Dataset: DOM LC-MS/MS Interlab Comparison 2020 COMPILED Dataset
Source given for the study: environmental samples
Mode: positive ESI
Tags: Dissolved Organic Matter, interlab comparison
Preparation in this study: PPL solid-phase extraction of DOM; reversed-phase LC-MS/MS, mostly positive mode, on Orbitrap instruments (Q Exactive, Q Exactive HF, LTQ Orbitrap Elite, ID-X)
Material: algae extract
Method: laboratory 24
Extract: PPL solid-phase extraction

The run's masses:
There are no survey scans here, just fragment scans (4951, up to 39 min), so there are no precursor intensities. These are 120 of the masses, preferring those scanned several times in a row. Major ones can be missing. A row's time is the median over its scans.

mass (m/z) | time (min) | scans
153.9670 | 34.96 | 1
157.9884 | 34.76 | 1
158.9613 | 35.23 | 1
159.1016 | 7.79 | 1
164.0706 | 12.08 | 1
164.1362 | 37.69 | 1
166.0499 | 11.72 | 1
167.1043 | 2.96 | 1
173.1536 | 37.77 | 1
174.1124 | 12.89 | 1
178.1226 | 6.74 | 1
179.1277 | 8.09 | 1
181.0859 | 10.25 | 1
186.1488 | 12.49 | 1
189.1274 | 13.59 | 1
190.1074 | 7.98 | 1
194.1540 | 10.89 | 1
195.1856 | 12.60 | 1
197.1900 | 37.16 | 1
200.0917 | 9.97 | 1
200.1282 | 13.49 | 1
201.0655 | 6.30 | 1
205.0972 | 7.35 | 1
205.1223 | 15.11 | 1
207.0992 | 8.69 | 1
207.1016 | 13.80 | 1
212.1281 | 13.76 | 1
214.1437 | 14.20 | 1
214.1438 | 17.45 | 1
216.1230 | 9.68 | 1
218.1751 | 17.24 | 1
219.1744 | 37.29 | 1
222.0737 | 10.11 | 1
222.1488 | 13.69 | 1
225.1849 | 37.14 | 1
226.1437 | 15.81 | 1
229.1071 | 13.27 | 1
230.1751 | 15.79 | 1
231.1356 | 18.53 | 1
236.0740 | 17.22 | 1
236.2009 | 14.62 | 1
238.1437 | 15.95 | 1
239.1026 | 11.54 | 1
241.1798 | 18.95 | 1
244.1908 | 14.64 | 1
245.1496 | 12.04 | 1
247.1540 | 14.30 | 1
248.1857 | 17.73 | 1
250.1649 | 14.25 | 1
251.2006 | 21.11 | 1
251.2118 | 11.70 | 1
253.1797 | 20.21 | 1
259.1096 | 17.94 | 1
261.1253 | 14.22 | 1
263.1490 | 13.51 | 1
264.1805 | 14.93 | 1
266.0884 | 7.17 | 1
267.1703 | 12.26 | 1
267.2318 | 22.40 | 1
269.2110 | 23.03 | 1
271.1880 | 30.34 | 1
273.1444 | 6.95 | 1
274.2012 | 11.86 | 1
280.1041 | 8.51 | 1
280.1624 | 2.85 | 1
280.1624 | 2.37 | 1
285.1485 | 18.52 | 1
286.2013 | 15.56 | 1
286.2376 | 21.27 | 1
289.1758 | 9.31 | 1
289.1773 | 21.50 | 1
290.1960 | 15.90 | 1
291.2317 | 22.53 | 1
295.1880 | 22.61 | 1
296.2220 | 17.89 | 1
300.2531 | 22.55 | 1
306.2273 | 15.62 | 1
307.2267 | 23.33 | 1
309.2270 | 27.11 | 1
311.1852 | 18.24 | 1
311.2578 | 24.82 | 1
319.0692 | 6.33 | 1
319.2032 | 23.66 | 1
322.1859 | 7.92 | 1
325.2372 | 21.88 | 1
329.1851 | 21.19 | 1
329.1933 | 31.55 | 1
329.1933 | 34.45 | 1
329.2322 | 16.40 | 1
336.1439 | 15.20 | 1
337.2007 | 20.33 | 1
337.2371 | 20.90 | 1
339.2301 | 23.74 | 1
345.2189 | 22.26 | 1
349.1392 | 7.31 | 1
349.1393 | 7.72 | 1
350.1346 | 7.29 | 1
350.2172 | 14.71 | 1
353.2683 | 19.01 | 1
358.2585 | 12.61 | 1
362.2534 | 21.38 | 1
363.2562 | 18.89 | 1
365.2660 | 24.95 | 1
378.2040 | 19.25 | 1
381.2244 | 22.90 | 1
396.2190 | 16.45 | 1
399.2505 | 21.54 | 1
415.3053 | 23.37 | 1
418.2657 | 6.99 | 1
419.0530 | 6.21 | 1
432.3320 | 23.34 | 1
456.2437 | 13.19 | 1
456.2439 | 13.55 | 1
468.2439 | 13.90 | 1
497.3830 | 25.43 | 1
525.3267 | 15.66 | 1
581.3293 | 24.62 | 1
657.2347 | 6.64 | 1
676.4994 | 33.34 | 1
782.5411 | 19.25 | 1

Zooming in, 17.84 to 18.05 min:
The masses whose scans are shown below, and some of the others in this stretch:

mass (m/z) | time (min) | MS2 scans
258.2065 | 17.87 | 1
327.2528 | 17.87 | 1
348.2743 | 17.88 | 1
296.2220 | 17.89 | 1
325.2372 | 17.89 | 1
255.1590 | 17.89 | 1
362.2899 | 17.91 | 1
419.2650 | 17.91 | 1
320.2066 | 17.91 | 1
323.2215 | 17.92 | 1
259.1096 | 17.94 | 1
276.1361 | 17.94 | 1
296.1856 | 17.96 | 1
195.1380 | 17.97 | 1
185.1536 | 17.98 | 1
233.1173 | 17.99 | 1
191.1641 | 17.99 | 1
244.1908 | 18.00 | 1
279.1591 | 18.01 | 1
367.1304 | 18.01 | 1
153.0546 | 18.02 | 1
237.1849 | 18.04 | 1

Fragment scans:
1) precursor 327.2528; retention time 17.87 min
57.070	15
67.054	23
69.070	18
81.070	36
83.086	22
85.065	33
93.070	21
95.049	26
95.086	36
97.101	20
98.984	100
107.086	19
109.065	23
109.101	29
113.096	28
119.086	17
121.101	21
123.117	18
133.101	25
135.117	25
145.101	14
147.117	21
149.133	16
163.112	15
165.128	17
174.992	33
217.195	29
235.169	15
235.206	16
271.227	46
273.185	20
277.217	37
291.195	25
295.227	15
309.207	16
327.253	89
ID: C19H35O4+; most likely C19H34O4 as [M+H]+. No structure assigned.
Fragment ions:
- 57.070 C4H9+
- 67.054 C5H7+
- 69.070 C5H9+
- 81.070 C6H9+
- 83.086 C6H11+
- 85.065 C5H9O+
- 93.070 C7H9+
- 95.049 C6H7O+
- 95.086 C7H11+
- 97.101 C7H13+
- 107.086 C8H11+
- 109.065 C7H9O+
- 109.101 C8H13+
- 113.096 C7H13O+
- 119.086 C9H11+
- 123.117 C9H15+
- 133.101 C10H13+
- 135.117 C10H15+
- 145.101 C11H13+
- 147.117 C11H15+
- 149.133 C11H17+
- 163.112 C11H15O+
- 165.128 C11H17O+
- 217.195 C16H25+
- 235.206 C16H27O+ (C3H8O3 lost)
- 271.227 C16H31O3+ (C3H4O lost)
- 277.217 C18H29O2+
- 295.227 C18H31O3+ (CH4O lost)
- 327.253 C19H35O4+ (precursor)

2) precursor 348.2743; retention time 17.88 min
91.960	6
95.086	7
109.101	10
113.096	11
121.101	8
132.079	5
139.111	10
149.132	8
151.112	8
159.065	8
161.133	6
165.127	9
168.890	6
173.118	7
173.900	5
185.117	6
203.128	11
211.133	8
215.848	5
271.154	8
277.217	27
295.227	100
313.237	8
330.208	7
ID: C18H38NO5+; most likely C18H34O5 as [M+NH4]+. No structure assigned. Class: Fatty Acyls.
Fragment ions:
- 95.086 C7H11+
- 109.101 C8H13+
- 113.096 C7H13O+
- 139.111 C9H15O+
- 149.132 C11H17+
- 151.112 C10H15O+
- 159.065 C7H11O4+
- 161.133 C12H17+
- 165.127 C11H17O+
- 173.118 C9H17O3+
- 185.117 C10H17O3+
- 203.128 C10H19O4+
- 277.217 C18H29O2+
- 295.227 C18H31O3+ (2 H2O + NH3 lost)
- 313.237 C18H33O4+ (H2O + NH3 lost)

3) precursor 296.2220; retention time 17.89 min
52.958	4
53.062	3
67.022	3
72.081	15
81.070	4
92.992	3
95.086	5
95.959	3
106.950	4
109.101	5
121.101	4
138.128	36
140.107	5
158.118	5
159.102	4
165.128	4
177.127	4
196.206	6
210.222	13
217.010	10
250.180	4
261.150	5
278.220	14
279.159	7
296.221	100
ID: Ion formula probably C17H30NO3+.
Fragment ions:
- 72.081 C4H10N+
- 81.070 C6H9+
- 95.086 C7H11+
- 109.101 C8H13+
- 138.128 C9H16N+
- 140.107 C8H14NO+
- 158.118 C8H16NO2+
- 159.102 C8H15O3+
- 165.128 C11H17O+
- 177.127 C12H17O+
- 196.206 C13H26N+
- 210.222 C14H28N+ (C3H2O3 lost)
- 250.180 C15H24NO2+ (C2H6O lost)
- 296.221 C17H30NO3+ (precursor)

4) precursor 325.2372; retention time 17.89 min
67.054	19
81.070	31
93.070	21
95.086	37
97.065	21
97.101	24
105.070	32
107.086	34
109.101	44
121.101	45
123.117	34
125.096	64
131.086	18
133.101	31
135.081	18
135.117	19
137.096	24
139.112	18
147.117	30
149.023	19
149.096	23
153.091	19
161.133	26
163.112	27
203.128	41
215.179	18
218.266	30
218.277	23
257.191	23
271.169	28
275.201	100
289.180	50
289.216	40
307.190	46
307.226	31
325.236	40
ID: C19H33O4+; most likely C19H32O4 as [M+H]+. No structure assigned.
Fragment ions:
- 67.054 C5H7+
- 81.070 C6H9+
- 93.070 C7H9+
- 95.086 C7H11+
- 97.065 C6H9O+
- 97.101 C7H13+
- 105.070 C8H9+
- 107.086 C8H11+
- 109.101 C8H13+
- 123.117 C9H15+
- 125.096 C8H13O+
- 131.086 C10H11+
- 133.101 C10H13+
- 135.081 C9H11O+
- 135.117 C10H15+
- 137.096 C9H13O+
- 139.112 C9H15O+
- 147.117 C11H15+
- 149.096 C10H13O+
- 153.091 C9H13O2+
- 161.133 C12H17+
- 163.112 C11H15O+
- 203.128 C10H19O4+
- 215.179 C16H23+
- 257.191 C18H25O+
- 275.201 C18H27O2+
- 289.216 C19H29O2+ (2 H2O lost)
- 325.236 C19H33O4+ (precursor)

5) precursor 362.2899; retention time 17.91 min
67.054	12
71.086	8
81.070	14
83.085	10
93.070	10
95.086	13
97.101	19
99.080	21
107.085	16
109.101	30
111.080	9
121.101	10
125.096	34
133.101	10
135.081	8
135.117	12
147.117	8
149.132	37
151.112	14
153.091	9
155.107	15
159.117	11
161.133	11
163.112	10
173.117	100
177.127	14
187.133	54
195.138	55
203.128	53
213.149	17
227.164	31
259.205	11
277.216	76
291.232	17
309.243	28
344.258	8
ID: C19H40NO5+; most likely C19H36O5 as [M+NH4]+. No structure assigned. Class: Fatty Acyls.
Fragment ions:
- 67.054 C5H7+
- 71.086 C5H11+
- 81.070 C6H9+
- 83.085 C6H11+
- 93.070 C7H9+
- 95.086 C7H11+
- 97.101 C7H13+
- 99.080 C6H11O+
- 107.085 C8H11+
- 109.101 C8H13+
- 111.080 C7H11O+
- 125.096 C8H13O+
- 133.101 C10H13+
- 135.081 C9H11O+
- 135.117 C10H15+
- 147.117 C11H15+
- 149.132 C11H17+
- 151.112 C10H15O+
- 153.091 C9H13O2+
- 155.107 C9H15O2+
- 159.117 C12H15+
- 161.133 C12H17+
- 163.112 C11H15O+
- 173.117 C9H17O3+
- 177.127 C12H17O+
- 187.133 C10H19O3+
- 195.138 C12H19O2+
- 203.128 C10H19O4+
- 259.205 C18H27O+
- 277.216 C18H29O2+
- 291.232 C19H31O2+
- 309.243 C19H33O3+ (2 H2O + NH3 lost)

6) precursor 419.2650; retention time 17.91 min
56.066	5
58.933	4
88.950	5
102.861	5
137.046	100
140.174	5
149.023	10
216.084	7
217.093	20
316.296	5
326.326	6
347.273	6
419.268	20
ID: Small ions: 137.046 C5H5N4O+. Formula candidates: C22H35N4O4+ 0.20. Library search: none.

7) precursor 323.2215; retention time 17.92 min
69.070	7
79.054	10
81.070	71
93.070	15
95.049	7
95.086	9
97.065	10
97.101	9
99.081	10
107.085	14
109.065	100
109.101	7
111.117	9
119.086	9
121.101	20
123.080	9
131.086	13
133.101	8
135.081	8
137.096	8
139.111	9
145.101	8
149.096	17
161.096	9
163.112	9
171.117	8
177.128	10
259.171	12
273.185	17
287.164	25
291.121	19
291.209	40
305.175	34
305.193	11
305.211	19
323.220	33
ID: Tentatively the lipid FA 18:4;O2 methyl ester (C19H30O4, [M+H]+).
Fragment ions:
- 69.070 C5H9+
- 79.054 C6H7+
- 81.070 C6H9+
- 93.070 C7H9+
- 95.049 C6H7O+
- 95.086 C7H11+
- 97.065 C6H9O+
- 97.101 C7H13+
- 99.081 C6H11O+
- 107.085 C8H11+
- 109.065 C7H9O+
- 109.101 C8H13+
- 111.117 C8H15+
- 119.086 C9H11+
- 123.080 C8H11O+
- 131.086 C10H11+
- 133.101 C10H13+
- 135.081 C9H11O+
- 137.096 C9H13O+
- 139.111 C9H15O+
- 145.101 C11H13+
- 149.096 C10H13O+
- 161.096 C11H13O+
- 163.112 C11H15O+
- 171.117 C13H15+
- 177.128 C12H17O+
- 273.185 C18H25O2+
- 305.211 C19H29O3+ (H2O lost)
- 323.220 C19H31O4+ (precursor)

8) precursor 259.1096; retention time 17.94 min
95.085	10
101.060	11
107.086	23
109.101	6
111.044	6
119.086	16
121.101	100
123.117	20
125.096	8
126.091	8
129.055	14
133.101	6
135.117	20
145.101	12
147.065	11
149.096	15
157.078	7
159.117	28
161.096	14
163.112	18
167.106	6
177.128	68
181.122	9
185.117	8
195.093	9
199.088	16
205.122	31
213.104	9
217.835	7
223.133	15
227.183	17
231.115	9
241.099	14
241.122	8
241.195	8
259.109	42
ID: Ion formula probably C13H20ClO3+.
Fragment ions:
- 95.085 C7H11+
- 101.060 C5H9O2+
- 107.086 C8H11+
- 109.101 C8H13+
- 111.044 C6H7O2+
- 119.086 C9H11+
- 123.117 C9H15+
- 125.096 C8H13O+
- 129.055 C6H9O3+
- 133.101 C10H13+
- 135.117 C10H15+
- 145.101 C11H13+
- 149.096 C10H13O+
- 157.078 C9H14Cl+
- 159.117 C12H15+
- 161.096 C11H13O+
- 163.112 C11H15O+ (C2H5ClO2 lost)
- 167.106 C10H15O2+ (C3H5ClO lost)
- 177.128 C12H17O+ (CH3ClO2 lost)
- 181.122 C11H17O2+ (C2H3ClO lost)
- 185.117 C10H17O3+ (C3H3Cl lost)
- 195.093 C12H16Cl+ (CH2O2 + H2O lost)
- 199.088 C11H16ClO+ (C2H4O2 lost)
- 205.122 C13H17O2+
- 213.104 C12H18ClO+ (CH2O2 lost)
- 223.133 C13H19O3+ (HCl lost)
- 231.115 C12H20ClO2+ (CO lost)
- 241.099 C13H18ClO2+ (H2O lost)
- 259.109 C13H20ClO3+ (precursor)

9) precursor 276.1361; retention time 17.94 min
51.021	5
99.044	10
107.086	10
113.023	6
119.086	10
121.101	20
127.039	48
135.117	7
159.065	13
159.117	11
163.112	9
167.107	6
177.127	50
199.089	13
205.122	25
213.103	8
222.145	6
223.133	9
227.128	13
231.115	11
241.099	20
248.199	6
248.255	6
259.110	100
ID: Mass differences fit NH3 to 259.110, H2O + NH3 to 241.099, CH3NO to 231.115. Formula candidates: C12H23NO4P+ 0.74. If C12H23NO4P+: fragment formulas: 259.110 C12H20O4P+, 241.099 C12H18O3P+, 231.115 C11H20O3P+, 177.127 C12H17O+, 163.112 C11H15O+, 135.117 C10H15+, 119.086 C9H11+, 107.086 C8H11+. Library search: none.

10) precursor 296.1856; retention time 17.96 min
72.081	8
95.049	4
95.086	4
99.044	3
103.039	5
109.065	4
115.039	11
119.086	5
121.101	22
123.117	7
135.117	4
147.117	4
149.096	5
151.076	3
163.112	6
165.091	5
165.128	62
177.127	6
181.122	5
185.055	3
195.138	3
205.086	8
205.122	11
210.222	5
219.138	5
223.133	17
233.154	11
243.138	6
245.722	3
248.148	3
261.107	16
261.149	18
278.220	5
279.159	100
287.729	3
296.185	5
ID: The ion is C16H26NO4+.
Fragment ions:
- 95.049 C6H7O+
- 95.086 C7H11+
- 103.039 C4H7O3+
- 115.039 C5H7O3+
- 119.086 C9H11+
- 123.117 C9H15+
- 135.117 C10H15+
- 147.117 C11H15+
- 149.096 C10H13O+
- 163.112 C11H15O+
- 165.091 C10H13O2+
- 165.128 C11H17O+
- 177.127 C12H17O+
- 181.122 C11H17O2+
- 205.122 C13H17O2+ (C3H9NO2 lost)
- 219.138 C14H19O2+ (C2H7NO2 lost)
- 223.133 C13H19O3+ (C3H7NO lost)
- 233.154 C15H21O2+ (CH5NO2 lost)
- 243.138 C16H19O2+ (2 H2O + NH3 lost)
- 261.149 C16H21O3+ (H2O + NH3 lost)
- 279.159 C16H23O4+ (NH3 lost)
- 296.185 C16H26NO4+ (precursor)

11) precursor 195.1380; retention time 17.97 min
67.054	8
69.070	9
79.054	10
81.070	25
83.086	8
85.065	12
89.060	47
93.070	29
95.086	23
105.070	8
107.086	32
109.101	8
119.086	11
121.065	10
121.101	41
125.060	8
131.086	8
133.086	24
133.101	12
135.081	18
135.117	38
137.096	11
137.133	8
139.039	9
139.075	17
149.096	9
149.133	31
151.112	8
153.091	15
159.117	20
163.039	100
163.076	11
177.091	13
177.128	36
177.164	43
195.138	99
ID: The ion is C12H19O2+.
Fragment ions:
- 67.054 C5H7+
- 69.070 C5H9+
- 79.054 C6H7+
- 81.070 C6H9+
- 83.086 C6H11+
- 85.065 C5H9O+
- 93.070 C7H9+
- 95.086 C7H11+
- 105.070 C8H9+ (C4H10O2 lost)
- 107.086 C8H11+ (C4H8O2 lost)
- 109.101 C8H13+ (C4H6O2 lost)
- 119.086 C9H11+ (C3H8O2 lost)
- 121.065 C8H9O+ (C4H10O lost)
- 125.060 C7H9O2+ (C5H10 lost)
- 131.086 C10H11+
- 133.101 C10H13+ (C2H6O2 lost)
- 135.081 C9H11O+ (C3H8O lost)
- 135.117 C10H15+ (C2H4O2 lost)
- 137.096 C9H13O+ (C3H6O lost)
- 137.133 C10H17+ (C2H2O2 lost)
- 139.075 C8H11O2+ (C4H8 lost)
- 149.096 C10H13O+ (C2H6O lost)
- 149.133 C11H17+ (CH2O2 lost)
- 151.112 C10H15O+ (C2H4O lost)
- 153.091 C9H13O2+ (C3H6 lost)
- 159.117 C12H15+ (2 H2O lost)
- 177.128 C12H17O+ (H2O lost)
- 195.138 C12H19O2+ (precursor)

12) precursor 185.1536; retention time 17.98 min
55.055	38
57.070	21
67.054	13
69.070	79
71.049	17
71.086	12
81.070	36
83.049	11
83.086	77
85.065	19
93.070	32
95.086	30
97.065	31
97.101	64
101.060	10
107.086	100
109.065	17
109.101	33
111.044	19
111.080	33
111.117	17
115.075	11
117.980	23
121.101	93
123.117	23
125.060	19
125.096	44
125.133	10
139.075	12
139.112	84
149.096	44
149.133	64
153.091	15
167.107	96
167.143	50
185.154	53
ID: [M+H]+ of C11H20O2; a weak lead is delta-Undecalactone, CCCCCCC1CCCC(=O)O1 or something close to it.
Fragment ions:
- 55.055 C4H7+
- 57.070 C4H9+
- 67.054 C5H7+
- 69.070 C5H9+
- 71.049 C4H7O+
- 71.086 C5H11+
- 81.070 C6H9+
- 83.049 C5H7O+
- 83.086 C6H11+
- 85.065 C5H9O+
- 93.070 C7H9+
- 95.086 C7H11+ (C4H10O2 lost)
- 97.065 C6H9O+ (C5H12O lost)
- 97.101 C7H13+ (C4H8O2 lost)
- 101.060 C5H9O2+ (C6H12 lost)
- 107.086 C8H11+
- 109.101 C8H13+ (C3H8O2 lost)
- 111.080 C7H11O+ (C4H10O lost)
- 111.117 C8H15+ (C3H6O2 lost)
- 115.075 C6H11O2+ (C5H10 lost)
- 123.117 C9H15+ (C2H6O2 lost)
- 125.096 C8H13O+ (C3H8O lost)
- 125.133 C9H17+ (C2H4O2 lost)
- 139.112 C9H15O+ (C2H6O lost)
- 149.133 C11H17+ (2 H2O lost)
- 167.143 C11H19O+ (H2O lost)
- 185.154 C11H21O2+ (precursor)
Possible structures for C11H20O2 [M+H]+ (probability):
- delta-Undecalactone, CCCCCCC1CCCC(=O)O1, p=0.19
- CCCCCCC1(C)CCC(=O)O1, p=0.04
- something else, p=0.77

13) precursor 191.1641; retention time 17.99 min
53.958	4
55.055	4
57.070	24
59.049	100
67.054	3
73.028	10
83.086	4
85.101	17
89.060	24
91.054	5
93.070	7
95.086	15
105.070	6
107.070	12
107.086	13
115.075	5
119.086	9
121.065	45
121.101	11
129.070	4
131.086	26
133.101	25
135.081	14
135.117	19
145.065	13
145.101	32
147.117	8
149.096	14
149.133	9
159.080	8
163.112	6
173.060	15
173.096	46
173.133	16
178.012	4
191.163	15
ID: C10H23O3+; most likely C10H22O3 as [M+H]+. No structure assigned.

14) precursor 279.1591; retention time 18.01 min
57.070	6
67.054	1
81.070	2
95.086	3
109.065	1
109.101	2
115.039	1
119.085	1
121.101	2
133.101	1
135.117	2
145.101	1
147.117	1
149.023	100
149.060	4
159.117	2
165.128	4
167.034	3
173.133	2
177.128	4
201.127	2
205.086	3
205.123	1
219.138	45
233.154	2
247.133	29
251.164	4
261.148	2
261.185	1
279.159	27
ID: The ion is C16H23O4+. A better scan would help confirm this.
Fragment ions:
- 57.070 C4H9+
- 149.023 C8H5O3+
- 177.128 C12H17O+
- 219.138 C14H19O2+ (C2H4O2 lost)
- 247.133 C15H19O3+ (CH4O lost)
- 279.159 C16H23O4+ (precursor)

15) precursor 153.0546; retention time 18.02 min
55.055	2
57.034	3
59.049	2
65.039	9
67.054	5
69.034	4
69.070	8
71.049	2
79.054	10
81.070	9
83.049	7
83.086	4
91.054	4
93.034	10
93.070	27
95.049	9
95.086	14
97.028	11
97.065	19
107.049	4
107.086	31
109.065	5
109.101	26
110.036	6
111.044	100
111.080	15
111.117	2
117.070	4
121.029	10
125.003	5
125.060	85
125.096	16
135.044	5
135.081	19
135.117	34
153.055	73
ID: C8H9O3+; most likely C8H8O3 as [M+H]+. No structure assigned.
Fragment ions:
- 65.039 C5H5+ (C3H4O3 lost)
- 67.054 C5H7+ (C3H2O3 lost)
- 69.070 C5H9+ (C3O3 lost)
- 79.054 C6H7+ (C2H2O3 lost)
- 81.070 C6H9+ (C2O3 lost)
- 83.049 C5H7O+ (C3H2O2 lost)
- 93.034 C6H5O+ (C2H4O2 lost)
- 95.049 C6H7O+ (C2H2O2 lost)
- 97.028 C5H5O2+ (C3H4O lost)
- 97.065 C6H9O+ (C2O2 lost)
- 109.065 C7H9O+ (CO2 lost)
- 111.044 C6H7O2+ (C2H2O lost)
- 121.029 C7H5O2+ (CH4O lost)
- 125.060 C7H9O2+ (CO lost)
- 135.044 C8H7O2+ (H2O lost)
- 153.055 C8H9O3+ (precursor)

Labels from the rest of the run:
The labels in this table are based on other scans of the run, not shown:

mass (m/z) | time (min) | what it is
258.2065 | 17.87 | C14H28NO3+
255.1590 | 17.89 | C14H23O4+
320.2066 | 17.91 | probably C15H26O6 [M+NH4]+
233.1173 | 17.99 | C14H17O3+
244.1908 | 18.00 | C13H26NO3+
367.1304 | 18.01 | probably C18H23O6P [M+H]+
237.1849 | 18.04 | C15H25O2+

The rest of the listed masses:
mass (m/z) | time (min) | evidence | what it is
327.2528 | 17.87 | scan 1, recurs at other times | probably C19H34O4 [M+H]+ (perhaps background, or a peak's tail)
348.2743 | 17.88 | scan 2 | probably C18H34O5 [M+NH4]+
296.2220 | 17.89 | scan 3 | tentatively C17H30NO3+
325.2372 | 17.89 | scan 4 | probably C19H32O4 [M+H]+
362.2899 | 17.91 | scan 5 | probably C19H36O5 [M+NH4]+
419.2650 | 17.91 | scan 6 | unknown
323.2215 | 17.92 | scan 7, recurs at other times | tentatively FA 18:4;O2 methyl ester, C19H30O4 [M+H]+ (perhaps background, or a peak's tail)
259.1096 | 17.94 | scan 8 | tentatively C13H20ClO3+
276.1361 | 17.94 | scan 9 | unknown
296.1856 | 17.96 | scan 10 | C16H26NO4+
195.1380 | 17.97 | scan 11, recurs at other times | C12H19O2+ (perhaps background, or a peak's tail)
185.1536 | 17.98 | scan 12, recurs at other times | tentatively delta-Undecalactone or an isomer, C11H20O2 [M+H]+ (perhaps background, or a peak's tail)
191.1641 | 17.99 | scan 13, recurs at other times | probably C10H22O3 [M+H]+ (perhaps background, or a peak's tail)
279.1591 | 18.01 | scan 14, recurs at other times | probably C16H23O4+ (perhaps background, or a peak's tail)
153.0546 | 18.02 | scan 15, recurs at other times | probably C8H8O3 [M+H]+ (perhaps background, or a peak's tail)